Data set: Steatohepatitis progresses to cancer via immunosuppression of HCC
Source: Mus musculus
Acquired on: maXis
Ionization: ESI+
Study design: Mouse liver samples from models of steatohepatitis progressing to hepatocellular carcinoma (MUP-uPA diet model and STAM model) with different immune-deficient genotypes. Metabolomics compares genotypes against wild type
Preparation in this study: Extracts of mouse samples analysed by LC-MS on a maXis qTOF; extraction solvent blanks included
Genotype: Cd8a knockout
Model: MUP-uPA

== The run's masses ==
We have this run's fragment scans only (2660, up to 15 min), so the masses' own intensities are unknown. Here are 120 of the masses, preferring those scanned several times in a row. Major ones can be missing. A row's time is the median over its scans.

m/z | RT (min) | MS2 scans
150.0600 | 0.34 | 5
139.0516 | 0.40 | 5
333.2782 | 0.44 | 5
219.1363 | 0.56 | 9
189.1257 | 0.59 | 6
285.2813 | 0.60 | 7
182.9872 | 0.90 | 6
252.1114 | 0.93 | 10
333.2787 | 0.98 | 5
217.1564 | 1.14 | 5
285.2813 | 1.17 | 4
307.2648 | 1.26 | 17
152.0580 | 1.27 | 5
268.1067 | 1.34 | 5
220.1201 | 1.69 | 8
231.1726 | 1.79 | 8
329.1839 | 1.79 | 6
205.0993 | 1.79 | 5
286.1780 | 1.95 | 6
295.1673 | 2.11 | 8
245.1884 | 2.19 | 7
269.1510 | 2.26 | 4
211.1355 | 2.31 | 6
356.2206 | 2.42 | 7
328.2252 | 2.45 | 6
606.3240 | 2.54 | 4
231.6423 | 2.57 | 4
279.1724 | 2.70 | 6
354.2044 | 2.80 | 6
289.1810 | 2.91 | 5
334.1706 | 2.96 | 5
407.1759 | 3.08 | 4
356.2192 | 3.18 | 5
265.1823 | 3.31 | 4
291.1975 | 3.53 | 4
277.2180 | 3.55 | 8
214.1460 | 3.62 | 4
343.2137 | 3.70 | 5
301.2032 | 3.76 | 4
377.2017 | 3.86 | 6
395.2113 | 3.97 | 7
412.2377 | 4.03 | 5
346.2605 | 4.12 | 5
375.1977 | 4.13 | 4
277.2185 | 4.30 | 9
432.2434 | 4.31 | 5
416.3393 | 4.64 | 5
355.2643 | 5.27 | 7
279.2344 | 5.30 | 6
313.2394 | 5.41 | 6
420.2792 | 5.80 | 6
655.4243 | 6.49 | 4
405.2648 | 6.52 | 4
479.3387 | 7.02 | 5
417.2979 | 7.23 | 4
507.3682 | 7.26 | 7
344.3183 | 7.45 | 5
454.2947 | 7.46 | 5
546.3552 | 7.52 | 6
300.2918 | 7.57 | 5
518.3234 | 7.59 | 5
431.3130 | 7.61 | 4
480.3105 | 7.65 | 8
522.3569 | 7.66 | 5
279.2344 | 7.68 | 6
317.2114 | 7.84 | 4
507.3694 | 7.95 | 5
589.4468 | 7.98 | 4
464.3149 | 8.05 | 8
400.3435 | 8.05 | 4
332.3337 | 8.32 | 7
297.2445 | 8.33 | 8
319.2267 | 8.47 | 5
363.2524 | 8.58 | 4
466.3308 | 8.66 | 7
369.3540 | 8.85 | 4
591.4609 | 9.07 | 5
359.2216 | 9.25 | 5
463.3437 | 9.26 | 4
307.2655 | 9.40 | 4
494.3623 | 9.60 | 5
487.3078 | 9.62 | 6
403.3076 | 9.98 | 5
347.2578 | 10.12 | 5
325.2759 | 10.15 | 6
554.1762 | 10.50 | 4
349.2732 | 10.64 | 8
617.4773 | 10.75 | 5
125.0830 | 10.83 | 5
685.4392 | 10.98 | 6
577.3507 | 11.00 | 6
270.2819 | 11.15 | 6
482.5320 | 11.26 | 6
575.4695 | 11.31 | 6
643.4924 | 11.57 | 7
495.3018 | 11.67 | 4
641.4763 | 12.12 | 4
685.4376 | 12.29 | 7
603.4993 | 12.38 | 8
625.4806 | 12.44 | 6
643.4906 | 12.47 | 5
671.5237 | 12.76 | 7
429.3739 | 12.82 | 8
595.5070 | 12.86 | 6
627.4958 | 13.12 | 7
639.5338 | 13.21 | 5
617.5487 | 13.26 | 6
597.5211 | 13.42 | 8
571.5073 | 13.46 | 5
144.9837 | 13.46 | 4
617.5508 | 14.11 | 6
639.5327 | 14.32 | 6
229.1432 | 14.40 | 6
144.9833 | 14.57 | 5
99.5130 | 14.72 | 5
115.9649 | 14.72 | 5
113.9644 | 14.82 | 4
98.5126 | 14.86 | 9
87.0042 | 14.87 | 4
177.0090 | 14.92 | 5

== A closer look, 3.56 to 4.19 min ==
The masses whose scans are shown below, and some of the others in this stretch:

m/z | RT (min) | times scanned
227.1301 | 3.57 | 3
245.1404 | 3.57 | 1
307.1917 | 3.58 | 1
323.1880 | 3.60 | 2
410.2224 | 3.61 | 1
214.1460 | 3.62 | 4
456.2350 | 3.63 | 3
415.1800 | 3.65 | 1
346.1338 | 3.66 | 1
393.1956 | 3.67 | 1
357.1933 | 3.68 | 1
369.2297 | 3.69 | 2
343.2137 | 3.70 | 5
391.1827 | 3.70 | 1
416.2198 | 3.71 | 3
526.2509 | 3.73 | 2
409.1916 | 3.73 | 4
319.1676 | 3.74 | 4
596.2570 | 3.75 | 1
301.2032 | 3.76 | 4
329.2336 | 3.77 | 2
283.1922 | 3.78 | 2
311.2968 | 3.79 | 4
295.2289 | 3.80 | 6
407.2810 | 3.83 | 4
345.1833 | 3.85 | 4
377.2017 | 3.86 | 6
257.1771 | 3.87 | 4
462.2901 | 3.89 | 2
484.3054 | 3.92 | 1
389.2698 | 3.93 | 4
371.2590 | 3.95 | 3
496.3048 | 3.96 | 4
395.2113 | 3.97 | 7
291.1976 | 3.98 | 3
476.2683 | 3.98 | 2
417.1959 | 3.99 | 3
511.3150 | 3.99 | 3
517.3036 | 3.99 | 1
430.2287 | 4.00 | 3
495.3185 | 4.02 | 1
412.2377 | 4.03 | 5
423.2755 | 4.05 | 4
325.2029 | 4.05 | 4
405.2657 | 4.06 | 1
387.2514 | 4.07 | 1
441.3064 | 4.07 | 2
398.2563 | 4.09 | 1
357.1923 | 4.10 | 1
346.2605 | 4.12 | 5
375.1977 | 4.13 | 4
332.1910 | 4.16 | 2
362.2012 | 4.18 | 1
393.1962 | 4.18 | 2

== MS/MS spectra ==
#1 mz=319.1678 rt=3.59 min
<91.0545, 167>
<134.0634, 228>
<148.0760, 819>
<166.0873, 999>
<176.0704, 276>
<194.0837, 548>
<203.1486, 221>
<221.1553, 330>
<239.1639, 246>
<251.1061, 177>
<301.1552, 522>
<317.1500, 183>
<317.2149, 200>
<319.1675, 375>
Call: C17H23N2O4+; most likely C17H22N2O4 as [M+H]+. No structure assigned. This scan alone may not settle the call.
Candidates for C17H22N2O4 [M+H]+, with the chance of each: CCc1c(Cc2[nH]c(C(=O)O)c(C)c2CC)[nH]c(C(=O)O)c1C 10%; something else 90%

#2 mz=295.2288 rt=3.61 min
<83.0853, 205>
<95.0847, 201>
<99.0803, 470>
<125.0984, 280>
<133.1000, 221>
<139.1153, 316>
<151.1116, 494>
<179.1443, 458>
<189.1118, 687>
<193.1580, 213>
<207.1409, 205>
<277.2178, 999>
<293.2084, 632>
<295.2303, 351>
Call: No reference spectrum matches. No confident formula. Mass differences fit H2O to 277.2178. Fragments with one fitting formula: 83.0853 C6H11+.

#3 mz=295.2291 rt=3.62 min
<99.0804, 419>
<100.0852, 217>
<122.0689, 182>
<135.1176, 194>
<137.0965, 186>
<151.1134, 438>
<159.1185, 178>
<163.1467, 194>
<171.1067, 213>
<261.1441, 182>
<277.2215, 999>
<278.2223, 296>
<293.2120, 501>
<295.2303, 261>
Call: Tentative composition C18H31O3+. This scan alone may not settle the call.

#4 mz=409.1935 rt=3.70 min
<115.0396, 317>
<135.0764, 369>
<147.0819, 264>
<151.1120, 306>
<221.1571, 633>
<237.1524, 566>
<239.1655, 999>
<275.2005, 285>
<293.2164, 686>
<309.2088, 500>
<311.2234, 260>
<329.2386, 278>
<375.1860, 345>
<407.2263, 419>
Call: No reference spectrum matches. No confident formula. Mass differences fit SO3 to 329.2386.

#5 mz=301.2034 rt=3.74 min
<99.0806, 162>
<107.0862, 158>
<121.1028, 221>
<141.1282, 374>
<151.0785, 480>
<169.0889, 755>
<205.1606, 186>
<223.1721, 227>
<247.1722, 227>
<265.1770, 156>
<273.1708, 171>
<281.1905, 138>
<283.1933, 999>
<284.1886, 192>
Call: The ion is C16H29O5+. This scan alone may not settle the call.

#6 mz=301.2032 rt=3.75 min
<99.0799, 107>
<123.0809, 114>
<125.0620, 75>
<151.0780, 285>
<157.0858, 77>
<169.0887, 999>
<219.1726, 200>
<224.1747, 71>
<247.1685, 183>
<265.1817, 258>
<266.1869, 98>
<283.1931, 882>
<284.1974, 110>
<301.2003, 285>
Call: C16H29O5+; most likely C16H28O5 as [M+H]+. No structure assigned.
Candidates for C16H28O5 [M+H]+, with the chance of each: CCCCCC(=O)CCC1C(O)CC(O)C1CCC(=O)O 21%; something else 79%

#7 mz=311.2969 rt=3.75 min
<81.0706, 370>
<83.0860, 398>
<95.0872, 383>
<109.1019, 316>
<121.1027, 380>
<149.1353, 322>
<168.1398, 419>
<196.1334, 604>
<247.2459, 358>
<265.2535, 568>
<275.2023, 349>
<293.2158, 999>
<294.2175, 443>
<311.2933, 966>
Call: Tentative composition C20H39O2+. Much of the strong signal is not assigned to this ion.

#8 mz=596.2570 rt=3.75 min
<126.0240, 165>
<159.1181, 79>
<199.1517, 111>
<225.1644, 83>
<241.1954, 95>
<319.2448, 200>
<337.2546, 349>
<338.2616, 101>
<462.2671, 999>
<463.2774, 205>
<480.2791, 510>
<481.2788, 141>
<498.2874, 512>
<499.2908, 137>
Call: [M+H]+ of C26H45NO10S2; a weak lead is 3-Sulfocholyltaurine, CC(CCC(=O)NCCS(=O)(=O)O)C1CCC2C3C(O)CC4CC(OS(=O)(=O)O)CCC4(C)C3CC(O)C12C or something close to it. Class: Steroids and steroid derivatives.
Candidates for C26H45NO10S2 [M+H]+, with the chance of each: 3-Sulfocholyltaurine, CC(CCC(=O)NCCS(=O)(=O)O)C1CCC2C3C(O)CC4CC(OS(=O)(=O)O)CCC4(C)C3CC(O)C12C 32%; CC(CCC(=O)NCCS(=O)(=O)O)C1CCC2C3C(OS(=O)(=O)O)CC4CC(O)CCC4(C)C3CC(O)C12C 7%; CC(CCC(=O)NCCS(=O)(=O)O)C1CCC2C3C(OS(=O)(=O)O)C(O)C4CC(O)CCC4(C)C3CCC12C 3%; something else 58%

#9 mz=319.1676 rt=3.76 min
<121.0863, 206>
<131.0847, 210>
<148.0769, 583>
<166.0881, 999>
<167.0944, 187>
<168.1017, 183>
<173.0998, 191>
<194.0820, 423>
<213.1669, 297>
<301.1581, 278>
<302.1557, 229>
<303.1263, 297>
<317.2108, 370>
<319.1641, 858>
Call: The ion is C17H23N2O4+. This scan alone may not settle the call.

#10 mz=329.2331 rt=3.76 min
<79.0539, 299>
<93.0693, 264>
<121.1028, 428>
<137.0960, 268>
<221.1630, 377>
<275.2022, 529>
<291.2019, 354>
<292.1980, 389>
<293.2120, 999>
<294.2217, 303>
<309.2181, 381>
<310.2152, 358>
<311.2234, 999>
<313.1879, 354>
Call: Tentative composition C18H33O5+. Much of the strong signal is not assigned to this ion.

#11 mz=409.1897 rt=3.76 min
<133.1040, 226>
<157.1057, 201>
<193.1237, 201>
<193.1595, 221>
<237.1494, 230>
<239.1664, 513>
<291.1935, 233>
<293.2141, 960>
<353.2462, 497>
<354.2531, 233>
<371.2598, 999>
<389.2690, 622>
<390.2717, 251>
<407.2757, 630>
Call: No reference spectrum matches. No confident formula.

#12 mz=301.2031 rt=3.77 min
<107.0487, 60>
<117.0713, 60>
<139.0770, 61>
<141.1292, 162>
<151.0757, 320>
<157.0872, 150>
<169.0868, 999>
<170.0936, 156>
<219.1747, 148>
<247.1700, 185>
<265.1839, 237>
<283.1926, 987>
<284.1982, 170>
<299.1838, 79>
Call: C16H29O5+; most likely C16H28O5 as [M+H]+. No structure assigned.
Candidates for C16H28O5 [M+H]+, with the chance of each: CCCCCC(=O)CCC1C(O)CC(O)C1CCC(=O)O 21%; something else 79%

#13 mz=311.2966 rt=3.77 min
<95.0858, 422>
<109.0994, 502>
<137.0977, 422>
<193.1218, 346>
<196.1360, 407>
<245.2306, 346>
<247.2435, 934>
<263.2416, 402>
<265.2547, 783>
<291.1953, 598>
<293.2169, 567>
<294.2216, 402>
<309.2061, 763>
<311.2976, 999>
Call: The ion is C20H39O2+. This scan alone may not settle the call. Much of the strong signal is not assigned to this ion.

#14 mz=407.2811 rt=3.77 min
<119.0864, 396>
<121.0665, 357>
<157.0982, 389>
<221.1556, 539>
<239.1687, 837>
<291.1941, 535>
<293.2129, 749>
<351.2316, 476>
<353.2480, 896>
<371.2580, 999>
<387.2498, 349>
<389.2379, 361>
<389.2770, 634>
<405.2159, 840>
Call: Tentative composition C24H39O5+.

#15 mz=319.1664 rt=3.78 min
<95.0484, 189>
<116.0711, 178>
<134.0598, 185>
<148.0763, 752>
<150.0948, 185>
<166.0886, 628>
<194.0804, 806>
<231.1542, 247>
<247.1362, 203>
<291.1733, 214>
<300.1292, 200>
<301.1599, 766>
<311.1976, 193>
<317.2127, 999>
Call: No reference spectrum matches. No confident formula. Mass differences fit CO to 291.1733. Fragments with one fitting formula: 116.0711 C5H10NO2+.

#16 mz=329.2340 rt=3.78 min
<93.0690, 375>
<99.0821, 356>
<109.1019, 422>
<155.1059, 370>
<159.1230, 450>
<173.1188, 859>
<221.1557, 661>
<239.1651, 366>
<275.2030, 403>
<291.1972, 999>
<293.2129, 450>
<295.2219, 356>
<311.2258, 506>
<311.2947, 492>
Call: Tentative composition C18H33O5+. This scan alone may not settle the call.

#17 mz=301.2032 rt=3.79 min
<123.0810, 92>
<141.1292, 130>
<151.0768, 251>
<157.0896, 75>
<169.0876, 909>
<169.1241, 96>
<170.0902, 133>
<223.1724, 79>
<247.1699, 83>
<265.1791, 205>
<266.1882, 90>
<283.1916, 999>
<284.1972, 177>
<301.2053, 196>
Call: C16H29O5+; most likely C16H28O5 as [M+H]+. No structure assigned.
Candidates for C16H28O5 [M+H]+, with the chance of each: CCCCCC(=O)CCC1C(O)CC(O)C1CCC(=O)O 21%; something else 79%

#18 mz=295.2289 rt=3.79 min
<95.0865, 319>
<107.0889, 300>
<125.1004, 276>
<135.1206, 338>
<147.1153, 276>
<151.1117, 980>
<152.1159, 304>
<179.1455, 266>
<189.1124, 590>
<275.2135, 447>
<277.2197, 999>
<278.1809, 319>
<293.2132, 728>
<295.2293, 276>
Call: Tentative composition C18H31O3+. This scan alone may not settle the call. Much of the strong signal is not assigned to this ion.

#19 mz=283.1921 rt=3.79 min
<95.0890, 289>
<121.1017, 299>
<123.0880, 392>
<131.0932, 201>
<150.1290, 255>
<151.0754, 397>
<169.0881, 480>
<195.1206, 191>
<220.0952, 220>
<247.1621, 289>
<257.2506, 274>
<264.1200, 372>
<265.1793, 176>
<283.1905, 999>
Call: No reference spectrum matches. No confident formula. Mass differences fit H2O to 265.1793. Fragments with one fitting formula: 150.1290 C10H16N+, 121.1017 C9H13+.

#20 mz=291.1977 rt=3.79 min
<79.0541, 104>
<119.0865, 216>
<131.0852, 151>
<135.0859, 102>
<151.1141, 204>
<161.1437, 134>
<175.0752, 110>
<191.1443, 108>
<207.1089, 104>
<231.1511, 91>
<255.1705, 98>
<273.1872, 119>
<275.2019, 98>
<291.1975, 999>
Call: Tentative composition C18H27O3+.

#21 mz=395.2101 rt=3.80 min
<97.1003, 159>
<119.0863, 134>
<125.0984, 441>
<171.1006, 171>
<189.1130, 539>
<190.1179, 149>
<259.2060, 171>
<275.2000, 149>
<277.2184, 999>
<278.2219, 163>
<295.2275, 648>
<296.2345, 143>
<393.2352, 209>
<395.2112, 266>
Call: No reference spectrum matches. No confident formula. Fragments with one fitting formula: 97.1003 C7H13+.

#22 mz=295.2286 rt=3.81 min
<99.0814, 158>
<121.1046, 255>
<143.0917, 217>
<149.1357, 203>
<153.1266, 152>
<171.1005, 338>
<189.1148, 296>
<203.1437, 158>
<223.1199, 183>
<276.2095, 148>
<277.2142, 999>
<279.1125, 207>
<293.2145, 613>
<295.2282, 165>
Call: Tentative composition C18H31O3+. Much of the strong signal is not assigned to this ion.

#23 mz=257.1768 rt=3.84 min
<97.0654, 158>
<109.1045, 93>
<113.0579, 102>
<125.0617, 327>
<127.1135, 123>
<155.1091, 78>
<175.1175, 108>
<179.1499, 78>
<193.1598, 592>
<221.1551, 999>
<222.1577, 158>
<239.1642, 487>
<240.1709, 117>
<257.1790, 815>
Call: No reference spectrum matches. Candidate ion formulas, none certain: C14H25O4+, score 0.67. Top candidate: [M+H]+ of C14H24O4. Mass differences fit H2O to 239.1642, 2 H2O to 221.1551, CH2O2 + H2O to 193.1598.

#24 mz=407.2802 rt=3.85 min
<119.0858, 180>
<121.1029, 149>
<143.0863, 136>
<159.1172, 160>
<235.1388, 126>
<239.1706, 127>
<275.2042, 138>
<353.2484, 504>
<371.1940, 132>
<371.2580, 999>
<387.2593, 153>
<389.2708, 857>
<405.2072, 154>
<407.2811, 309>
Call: The ion is C24H39O5+.

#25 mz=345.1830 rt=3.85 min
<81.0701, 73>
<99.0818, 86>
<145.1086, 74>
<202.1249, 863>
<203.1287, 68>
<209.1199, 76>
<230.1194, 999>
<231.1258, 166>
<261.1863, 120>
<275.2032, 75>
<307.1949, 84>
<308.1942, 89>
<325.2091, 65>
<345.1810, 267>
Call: C19H25N2O4+; most likely C19H24N2O4 as [M+H]+. No structure assigned. This scan alone may not settle the call.

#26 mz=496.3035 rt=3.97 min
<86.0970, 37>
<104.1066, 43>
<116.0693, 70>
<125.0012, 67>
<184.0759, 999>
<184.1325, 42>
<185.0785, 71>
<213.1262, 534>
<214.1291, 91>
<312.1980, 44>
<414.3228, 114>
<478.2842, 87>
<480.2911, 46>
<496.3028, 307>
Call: A weak lead: PC 15:0, C23H46NO8P, [M+H]+. This scan alone may not settle the call.

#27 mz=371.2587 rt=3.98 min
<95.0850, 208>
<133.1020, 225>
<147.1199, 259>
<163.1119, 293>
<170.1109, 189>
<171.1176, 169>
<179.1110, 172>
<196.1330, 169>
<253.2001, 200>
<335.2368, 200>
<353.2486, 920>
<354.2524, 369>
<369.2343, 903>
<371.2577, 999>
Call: Tentative composition C24H35O3+.

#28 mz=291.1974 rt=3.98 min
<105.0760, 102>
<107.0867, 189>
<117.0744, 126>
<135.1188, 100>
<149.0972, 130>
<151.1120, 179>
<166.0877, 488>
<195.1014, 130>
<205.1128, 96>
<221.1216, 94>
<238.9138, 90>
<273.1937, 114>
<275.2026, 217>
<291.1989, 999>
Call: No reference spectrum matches. No confident formula. Fragments with one fitting formula: 107.0867 C8H11+.

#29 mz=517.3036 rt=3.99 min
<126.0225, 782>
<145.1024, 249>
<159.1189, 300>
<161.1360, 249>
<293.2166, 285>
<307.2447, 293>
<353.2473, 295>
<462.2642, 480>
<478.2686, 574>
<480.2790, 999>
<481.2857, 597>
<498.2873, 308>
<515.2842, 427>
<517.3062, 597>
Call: Tentative composition C26H46NO7S+. The selected precursor is its M+1 isotope peak.

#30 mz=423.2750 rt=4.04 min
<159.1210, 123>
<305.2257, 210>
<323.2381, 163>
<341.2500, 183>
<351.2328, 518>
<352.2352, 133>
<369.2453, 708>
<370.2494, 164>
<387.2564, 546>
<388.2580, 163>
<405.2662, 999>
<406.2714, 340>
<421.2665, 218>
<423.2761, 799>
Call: The ion is C24H39O6+. Class: Steroids and steroid derivatives.

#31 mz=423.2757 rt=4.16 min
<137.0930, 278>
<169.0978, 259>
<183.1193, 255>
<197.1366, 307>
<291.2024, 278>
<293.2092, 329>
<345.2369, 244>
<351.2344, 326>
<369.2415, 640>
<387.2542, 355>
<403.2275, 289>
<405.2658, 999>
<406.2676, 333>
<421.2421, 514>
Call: The ion is C24H39O6+. This scan alone may not settle the call.

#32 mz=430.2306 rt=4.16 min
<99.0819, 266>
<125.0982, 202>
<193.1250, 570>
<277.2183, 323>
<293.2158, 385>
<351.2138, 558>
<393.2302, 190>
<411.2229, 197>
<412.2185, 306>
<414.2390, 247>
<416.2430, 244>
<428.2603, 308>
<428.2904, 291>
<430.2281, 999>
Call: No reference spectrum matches. No confident formula. Mass differences fit H2O to 412.2185. Fragments with one fitting formula: 99.0819 C6H11O+.

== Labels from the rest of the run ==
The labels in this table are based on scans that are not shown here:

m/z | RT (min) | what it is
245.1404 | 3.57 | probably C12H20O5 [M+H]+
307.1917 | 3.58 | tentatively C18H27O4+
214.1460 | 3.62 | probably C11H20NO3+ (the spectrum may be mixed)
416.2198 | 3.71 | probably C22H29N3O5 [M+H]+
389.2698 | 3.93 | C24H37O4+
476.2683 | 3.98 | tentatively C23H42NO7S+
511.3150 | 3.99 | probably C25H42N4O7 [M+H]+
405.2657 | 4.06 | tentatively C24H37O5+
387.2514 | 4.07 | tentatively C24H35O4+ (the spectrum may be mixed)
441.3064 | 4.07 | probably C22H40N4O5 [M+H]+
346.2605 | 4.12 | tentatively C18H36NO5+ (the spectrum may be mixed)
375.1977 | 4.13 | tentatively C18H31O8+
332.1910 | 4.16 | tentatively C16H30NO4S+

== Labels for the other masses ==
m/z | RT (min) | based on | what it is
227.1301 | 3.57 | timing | probably [M+H-H2O]+ of the molecule that gives 245.1404 (C12H20O5)
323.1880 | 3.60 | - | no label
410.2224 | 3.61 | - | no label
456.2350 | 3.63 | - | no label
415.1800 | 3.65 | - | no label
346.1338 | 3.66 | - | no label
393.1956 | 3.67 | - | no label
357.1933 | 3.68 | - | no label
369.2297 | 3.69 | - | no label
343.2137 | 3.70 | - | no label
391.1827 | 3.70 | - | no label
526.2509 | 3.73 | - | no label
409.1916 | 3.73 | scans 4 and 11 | no label
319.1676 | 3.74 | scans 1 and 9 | probably C17H22N2O4 [M+H]+
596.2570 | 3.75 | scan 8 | tentatively 3-Sulfocholyltaurine or an isomer, C26H45NO10S2 [M+H]+
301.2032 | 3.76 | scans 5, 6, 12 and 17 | probably C16H28O5 [M+H]+
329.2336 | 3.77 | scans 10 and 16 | tentatively C18H33O5+ (the spectrum may be mixed)
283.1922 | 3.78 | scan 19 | no label
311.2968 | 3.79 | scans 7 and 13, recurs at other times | tentatively C20H39O2+ (the spectrum may be mixed) (perhaps background, or a peak's tail)
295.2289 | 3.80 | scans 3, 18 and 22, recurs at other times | tentatively C18H31O3+ (perhaps background, or a peak's tail)
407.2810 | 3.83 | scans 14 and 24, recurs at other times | tentatively C24H39O5+ (perhaps background, or a peak's tail)
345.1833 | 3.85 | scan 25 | probably C19H24N2O4 [M+H]+
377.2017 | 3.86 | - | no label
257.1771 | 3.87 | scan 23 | no label
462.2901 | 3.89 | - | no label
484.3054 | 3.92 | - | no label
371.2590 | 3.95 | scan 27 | tentatively C24H35O3+
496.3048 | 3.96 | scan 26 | tentatively PC 15:0, C23H46NO8P [M+H]+
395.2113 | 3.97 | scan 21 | no label
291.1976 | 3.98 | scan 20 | tentatively C18H27O3+
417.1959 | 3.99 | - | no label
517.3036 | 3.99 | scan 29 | perhaps an isotope peak of C26H46NO7S+
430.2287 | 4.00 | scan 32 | no label
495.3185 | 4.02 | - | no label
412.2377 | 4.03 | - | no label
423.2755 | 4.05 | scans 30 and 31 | C24H39O6+
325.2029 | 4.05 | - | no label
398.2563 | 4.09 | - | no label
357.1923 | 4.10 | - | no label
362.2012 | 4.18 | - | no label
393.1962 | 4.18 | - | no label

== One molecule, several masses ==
- At 3.57 min, 2 masses probably come from one molecule, C12H20O5: 245.1404 [M+H]+ and 227.1301 [M+H-H2O]+.